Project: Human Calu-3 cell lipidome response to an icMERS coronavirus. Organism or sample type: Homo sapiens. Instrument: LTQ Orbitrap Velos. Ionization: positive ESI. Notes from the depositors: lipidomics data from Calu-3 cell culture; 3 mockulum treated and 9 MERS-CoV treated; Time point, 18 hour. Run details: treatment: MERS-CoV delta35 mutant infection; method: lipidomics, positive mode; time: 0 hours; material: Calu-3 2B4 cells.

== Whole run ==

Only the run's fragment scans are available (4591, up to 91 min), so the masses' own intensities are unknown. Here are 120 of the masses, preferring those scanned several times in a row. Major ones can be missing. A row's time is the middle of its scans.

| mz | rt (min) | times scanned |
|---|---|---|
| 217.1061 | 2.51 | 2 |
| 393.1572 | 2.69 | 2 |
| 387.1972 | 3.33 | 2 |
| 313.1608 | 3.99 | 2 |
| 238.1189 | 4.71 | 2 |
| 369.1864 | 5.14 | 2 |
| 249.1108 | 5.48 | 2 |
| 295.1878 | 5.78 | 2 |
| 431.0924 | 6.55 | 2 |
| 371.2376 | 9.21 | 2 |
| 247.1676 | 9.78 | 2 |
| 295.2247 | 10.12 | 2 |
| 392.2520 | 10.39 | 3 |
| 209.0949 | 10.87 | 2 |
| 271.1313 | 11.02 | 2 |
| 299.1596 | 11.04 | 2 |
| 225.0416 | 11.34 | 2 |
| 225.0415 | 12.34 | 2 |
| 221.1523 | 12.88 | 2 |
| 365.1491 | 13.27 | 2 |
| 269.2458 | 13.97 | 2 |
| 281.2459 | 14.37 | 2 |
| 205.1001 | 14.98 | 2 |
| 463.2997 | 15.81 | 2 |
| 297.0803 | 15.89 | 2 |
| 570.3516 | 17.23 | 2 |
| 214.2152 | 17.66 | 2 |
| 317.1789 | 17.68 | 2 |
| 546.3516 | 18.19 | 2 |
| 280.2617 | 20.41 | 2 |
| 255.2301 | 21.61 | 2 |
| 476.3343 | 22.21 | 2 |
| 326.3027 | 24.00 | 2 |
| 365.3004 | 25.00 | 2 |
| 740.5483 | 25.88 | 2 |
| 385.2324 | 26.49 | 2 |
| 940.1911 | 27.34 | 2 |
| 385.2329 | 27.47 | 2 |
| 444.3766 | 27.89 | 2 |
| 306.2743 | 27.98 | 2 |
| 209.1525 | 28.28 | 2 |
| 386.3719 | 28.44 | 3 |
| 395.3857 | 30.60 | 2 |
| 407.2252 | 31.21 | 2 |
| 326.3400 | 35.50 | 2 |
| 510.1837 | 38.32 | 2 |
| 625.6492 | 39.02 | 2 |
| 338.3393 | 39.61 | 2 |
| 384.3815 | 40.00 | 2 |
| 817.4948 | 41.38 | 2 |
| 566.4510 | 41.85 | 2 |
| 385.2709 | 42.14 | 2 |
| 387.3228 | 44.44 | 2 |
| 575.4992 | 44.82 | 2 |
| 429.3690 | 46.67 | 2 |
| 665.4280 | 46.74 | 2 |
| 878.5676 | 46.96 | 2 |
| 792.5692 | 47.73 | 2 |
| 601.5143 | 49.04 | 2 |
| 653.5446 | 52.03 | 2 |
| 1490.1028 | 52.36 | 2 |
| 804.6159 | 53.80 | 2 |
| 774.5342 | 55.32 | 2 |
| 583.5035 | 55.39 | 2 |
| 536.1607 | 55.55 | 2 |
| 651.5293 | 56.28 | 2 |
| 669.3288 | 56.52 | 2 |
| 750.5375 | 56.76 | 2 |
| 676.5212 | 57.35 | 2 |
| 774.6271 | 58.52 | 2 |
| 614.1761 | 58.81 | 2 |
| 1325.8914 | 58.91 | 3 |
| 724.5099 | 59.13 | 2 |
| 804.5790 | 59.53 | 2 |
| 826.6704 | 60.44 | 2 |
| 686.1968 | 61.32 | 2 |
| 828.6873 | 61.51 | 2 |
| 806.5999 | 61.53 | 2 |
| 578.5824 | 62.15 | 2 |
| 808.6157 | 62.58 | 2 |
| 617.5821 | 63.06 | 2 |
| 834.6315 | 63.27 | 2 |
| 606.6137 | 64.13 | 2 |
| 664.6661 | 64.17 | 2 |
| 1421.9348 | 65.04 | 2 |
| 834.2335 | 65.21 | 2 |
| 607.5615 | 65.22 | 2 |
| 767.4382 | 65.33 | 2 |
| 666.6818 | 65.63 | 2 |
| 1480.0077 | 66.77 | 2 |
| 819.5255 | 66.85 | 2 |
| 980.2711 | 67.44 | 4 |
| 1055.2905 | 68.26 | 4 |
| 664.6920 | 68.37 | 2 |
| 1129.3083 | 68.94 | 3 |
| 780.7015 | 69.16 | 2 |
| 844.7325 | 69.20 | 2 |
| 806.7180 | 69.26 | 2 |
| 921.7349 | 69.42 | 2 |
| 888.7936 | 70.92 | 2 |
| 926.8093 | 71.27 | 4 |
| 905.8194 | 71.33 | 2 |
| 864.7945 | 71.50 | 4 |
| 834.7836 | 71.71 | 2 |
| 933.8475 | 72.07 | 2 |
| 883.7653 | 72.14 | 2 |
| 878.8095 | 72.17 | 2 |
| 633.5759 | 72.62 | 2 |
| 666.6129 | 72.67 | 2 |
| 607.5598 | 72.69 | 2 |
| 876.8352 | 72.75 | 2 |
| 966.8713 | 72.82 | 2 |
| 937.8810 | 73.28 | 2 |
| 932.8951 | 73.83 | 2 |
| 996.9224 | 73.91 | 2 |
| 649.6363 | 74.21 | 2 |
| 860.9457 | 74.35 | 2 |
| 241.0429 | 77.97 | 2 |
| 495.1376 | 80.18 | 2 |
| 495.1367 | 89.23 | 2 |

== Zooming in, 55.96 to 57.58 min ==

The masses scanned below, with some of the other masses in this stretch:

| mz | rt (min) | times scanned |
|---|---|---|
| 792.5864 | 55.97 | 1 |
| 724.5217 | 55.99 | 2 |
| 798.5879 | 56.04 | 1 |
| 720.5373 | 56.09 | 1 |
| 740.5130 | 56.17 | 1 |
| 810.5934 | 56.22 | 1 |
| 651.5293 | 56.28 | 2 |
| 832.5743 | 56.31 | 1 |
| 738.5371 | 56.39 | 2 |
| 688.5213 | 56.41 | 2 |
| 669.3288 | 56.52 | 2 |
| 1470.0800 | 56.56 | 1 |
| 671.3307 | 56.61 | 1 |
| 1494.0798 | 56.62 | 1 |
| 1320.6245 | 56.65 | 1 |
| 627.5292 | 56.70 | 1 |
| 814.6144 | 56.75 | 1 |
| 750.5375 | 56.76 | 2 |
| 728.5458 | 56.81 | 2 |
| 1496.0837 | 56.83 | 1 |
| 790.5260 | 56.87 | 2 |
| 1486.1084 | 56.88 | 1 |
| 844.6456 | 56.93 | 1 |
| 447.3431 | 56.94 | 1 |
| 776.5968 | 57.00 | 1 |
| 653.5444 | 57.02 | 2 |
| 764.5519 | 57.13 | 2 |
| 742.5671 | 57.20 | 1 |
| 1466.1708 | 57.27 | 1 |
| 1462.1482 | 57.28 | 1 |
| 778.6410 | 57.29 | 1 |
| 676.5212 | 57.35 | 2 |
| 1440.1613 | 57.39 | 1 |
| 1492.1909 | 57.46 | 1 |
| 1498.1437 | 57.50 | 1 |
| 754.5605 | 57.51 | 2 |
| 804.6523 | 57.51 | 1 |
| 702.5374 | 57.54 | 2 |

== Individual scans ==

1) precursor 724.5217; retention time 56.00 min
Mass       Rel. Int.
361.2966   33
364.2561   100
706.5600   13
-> Ion formula probably C41H75NO7P+.

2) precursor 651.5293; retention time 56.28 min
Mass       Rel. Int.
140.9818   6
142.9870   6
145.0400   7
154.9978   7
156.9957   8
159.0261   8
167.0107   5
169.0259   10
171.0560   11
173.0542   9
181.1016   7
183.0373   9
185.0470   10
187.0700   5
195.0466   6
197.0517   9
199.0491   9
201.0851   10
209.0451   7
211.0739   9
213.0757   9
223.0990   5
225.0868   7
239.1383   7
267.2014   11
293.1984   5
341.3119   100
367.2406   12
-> Composition C43H71O4+; not identified further. This scan alone may not settle the call. Much of the strong signal is not assigned to this ion.

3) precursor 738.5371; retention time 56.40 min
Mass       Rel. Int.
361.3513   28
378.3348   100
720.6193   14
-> Composition C42H77NO7P+; not identified further. Estimated probability 0.98. Class: Glycerophospholipids. This scan alone may not settle the call.
Peaks:
378.3348 = C24H44NO2+

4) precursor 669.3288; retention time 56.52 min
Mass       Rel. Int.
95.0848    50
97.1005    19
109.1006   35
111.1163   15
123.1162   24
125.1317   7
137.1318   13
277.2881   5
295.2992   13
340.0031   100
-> Fragments with one fitting formula: 137.1318 C10H17+, 125.1317 C9H17+, 123.1162 C9H15+, 111.1163 C8H15+, 109.1006 C8H13+, 97.1005 C7H13+, 95.0848 C7H11+. No confident formula. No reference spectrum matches.

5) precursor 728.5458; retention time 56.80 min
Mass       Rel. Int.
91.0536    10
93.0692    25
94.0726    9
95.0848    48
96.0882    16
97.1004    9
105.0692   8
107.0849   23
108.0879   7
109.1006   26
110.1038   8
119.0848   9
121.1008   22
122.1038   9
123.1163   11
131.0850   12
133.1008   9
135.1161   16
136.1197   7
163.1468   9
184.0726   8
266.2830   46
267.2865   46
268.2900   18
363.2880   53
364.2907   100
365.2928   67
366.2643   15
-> Fragments with one fitting formula: 135.1161 C10H15+, 133.1008 C10H13+, 131.0850 C10H11+, 123.1163 C9H15+, 121.1008 C9H13+, 119.0848 C9H11+, 109.1006 C8H13+, 107.0849 C8H11+, 105.0692 C8H9+, 97.1004 C7H13+, 95.0848 C7H11+, 93.0692 C7H9+, 91.0536 C7H7+. No confident formula. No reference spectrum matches.

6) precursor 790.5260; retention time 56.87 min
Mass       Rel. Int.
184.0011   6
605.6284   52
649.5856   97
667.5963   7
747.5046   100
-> Ion formula probably C43H78NNaO8P+. This scan alone may not settle the call. Much of the strong signal is not assigned to this ion.

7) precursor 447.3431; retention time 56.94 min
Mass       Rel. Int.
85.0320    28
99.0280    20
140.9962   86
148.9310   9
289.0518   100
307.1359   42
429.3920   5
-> Ion formula probably C28H47O4+. This scan alone may not settle the call. Much of the strong signal is not assigned to this ion.

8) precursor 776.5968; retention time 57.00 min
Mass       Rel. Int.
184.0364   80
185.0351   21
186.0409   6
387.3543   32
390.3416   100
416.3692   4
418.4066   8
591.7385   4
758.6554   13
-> Ion formula probably C46H82NO8+. This scan alone may not settle the call. Much of the strong signal is not assigned to this ion.

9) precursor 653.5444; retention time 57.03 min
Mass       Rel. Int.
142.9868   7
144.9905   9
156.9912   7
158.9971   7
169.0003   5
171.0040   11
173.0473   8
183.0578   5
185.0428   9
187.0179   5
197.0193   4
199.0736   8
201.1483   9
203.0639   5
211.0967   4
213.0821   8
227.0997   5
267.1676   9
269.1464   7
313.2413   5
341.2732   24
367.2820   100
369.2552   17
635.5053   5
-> Composition C43H73O4+; not identified further. Estimated probability 0.96. Class: Glycerolipids. This scan alone may not settle the call.
Peaks:
367.2820 = C22H39O4+
211.0967 = C11H15O4+
201.1483 = C11H21O3+

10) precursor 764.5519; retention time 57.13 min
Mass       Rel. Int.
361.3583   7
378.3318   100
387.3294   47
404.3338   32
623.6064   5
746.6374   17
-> Composition C44H79NO7P+; not identified further. This scan alone may not settle the call.

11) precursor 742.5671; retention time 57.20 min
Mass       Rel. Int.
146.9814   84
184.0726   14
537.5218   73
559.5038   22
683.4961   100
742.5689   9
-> Ion formula probably C40H82NNaO7P+. Estimated probability 0.71. Class: Glycerophospholipids.
Peaks:
742.5689 = precursor
683.4961 = C37H73NaO7P+ (loss of C3H9N)
559.5038 = C35H68NaO3+
537.5218 = C35H69O3+
146.9814 = C2H5NaO4P+

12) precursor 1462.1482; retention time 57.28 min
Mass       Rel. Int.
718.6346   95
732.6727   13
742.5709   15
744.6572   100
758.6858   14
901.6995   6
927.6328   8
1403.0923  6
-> Composition C80H164N2NaO14P2+; not identified further. Another ion of the same compound would help confirm this. Much of the strong signal is not assigned to this ion.

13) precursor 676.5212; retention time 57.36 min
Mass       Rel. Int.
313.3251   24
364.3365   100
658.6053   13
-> Composition C37H75NO7P+; not identified further. This scan alone may not settle the call.

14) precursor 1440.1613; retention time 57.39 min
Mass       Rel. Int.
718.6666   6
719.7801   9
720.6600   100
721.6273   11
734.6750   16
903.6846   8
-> Ion formula probably C80H165N2O14P2+. Another ion of the same compound would help confirm this. Much of the strong signal is not assigned to this ion.

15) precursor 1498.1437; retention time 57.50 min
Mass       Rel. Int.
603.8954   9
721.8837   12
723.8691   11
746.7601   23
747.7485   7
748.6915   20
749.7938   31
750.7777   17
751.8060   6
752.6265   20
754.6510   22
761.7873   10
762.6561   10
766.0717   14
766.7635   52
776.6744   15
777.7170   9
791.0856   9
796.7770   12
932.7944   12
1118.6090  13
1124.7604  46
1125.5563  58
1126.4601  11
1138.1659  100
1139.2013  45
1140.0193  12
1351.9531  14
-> Ion formula probably C82H164NO17P2+. The selected precursor is its M+1 isotope peak.

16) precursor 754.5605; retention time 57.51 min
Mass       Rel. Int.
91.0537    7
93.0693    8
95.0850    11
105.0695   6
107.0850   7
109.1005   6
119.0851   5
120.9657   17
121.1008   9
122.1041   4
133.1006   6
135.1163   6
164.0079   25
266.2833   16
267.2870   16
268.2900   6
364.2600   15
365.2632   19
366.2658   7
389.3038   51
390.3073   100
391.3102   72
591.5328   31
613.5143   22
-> Fragments with one fitting formula: 135.1163 C10H15+, 133.1006 C10H13+, 121.1008 C9H13+, 119.0851 C9H11+, 109.1005 C8H13+, 107.0850 C8H11+, 105.0695 C8H9+, 95.0850 C7H11+, 93.0693 C7H9+, 91.0537 C7H7+. No confident formula. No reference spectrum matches.

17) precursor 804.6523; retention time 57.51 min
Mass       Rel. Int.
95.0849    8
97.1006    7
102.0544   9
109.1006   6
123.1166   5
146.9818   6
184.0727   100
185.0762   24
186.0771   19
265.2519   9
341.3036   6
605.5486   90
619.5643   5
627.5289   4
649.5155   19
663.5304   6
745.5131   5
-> Fragments with one fitting formula: 109.1006 C8H13+, 102.0544 C4H8NO2+, 97.1006 C7H13+, 95.0849 C7H11+. No confident formula. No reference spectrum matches.

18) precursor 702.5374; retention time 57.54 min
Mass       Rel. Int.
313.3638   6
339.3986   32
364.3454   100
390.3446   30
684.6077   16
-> Composition C39H77NO7P+; not identified further. This scan alone may not settle the call. Much of the strong signal is not assigned to this ion.

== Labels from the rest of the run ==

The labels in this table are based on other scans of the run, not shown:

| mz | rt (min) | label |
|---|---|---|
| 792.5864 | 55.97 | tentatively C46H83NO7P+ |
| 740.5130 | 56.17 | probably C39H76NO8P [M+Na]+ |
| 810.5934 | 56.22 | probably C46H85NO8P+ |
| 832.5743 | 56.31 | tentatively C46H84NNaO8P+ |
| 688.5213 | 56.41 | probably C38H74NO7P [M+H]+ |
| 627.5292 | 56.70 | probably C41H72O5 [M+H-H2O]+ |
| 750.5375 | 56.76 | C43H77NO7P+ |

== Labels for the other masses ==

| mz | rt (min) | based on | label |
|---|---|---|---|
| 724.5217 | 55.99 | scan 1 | tentatively C41H75NO7P+ |
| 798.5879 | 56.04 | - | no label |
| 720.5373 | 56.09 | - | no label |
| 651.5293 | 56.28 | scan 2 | probably C43H71O4+ (the spectrum may be mixed) |
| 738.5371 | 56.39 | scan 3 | probably C42H77NO7P+ |
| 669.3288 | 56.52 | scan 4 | no label |
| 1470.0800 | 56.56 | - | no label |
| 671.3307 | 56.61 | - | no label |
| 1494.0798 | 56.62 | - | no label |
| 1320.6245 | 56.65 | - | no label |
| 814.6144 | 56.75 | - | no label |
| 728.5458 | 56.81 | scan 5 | no label |
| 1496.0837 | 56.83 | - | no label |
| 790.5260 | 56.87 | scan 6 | tentatively C43H78NNaO8P+ (the spectrum may be mixed) |
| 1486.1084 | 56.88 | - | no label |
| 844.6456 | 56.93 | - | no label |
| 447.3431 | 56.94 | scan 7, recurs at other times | tentatively C28H47O4+ (the spectrum may be mixed) (perhaps background, or a peak's tail) |
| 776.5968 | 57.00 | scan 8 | tentatively C46H82NO8+ (the spectrum may be mixed) |
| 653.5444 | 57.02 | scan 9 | probably C43H73O4+ |
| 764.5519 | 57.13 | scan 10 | probably C44H79NO7P+ |
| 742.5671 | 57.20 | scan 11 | tentatively C40H82NNaO7P+ |
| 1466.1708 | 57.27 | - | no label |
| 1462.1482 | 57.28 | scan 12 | probably C80H164N2NaO14P2+ (the spectrum may be mixed) |
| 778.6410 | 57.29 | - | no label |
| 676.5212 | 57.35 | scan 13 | probably C37H75NO7P+ |
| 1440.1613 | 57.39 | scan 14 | tentatively C80H165N2O14P2+ (the spectrum may be mixed) |
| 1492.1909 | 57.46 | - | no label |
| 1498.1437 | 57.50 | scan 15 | perhaps an isotope peak of C82H164NO17P2+ |
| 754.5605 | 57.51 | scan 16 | no label |
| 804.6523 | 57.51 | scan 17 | no label |
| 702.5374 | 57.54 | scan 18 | probably C39H77NO7P+ (the spectrum may be mixed) |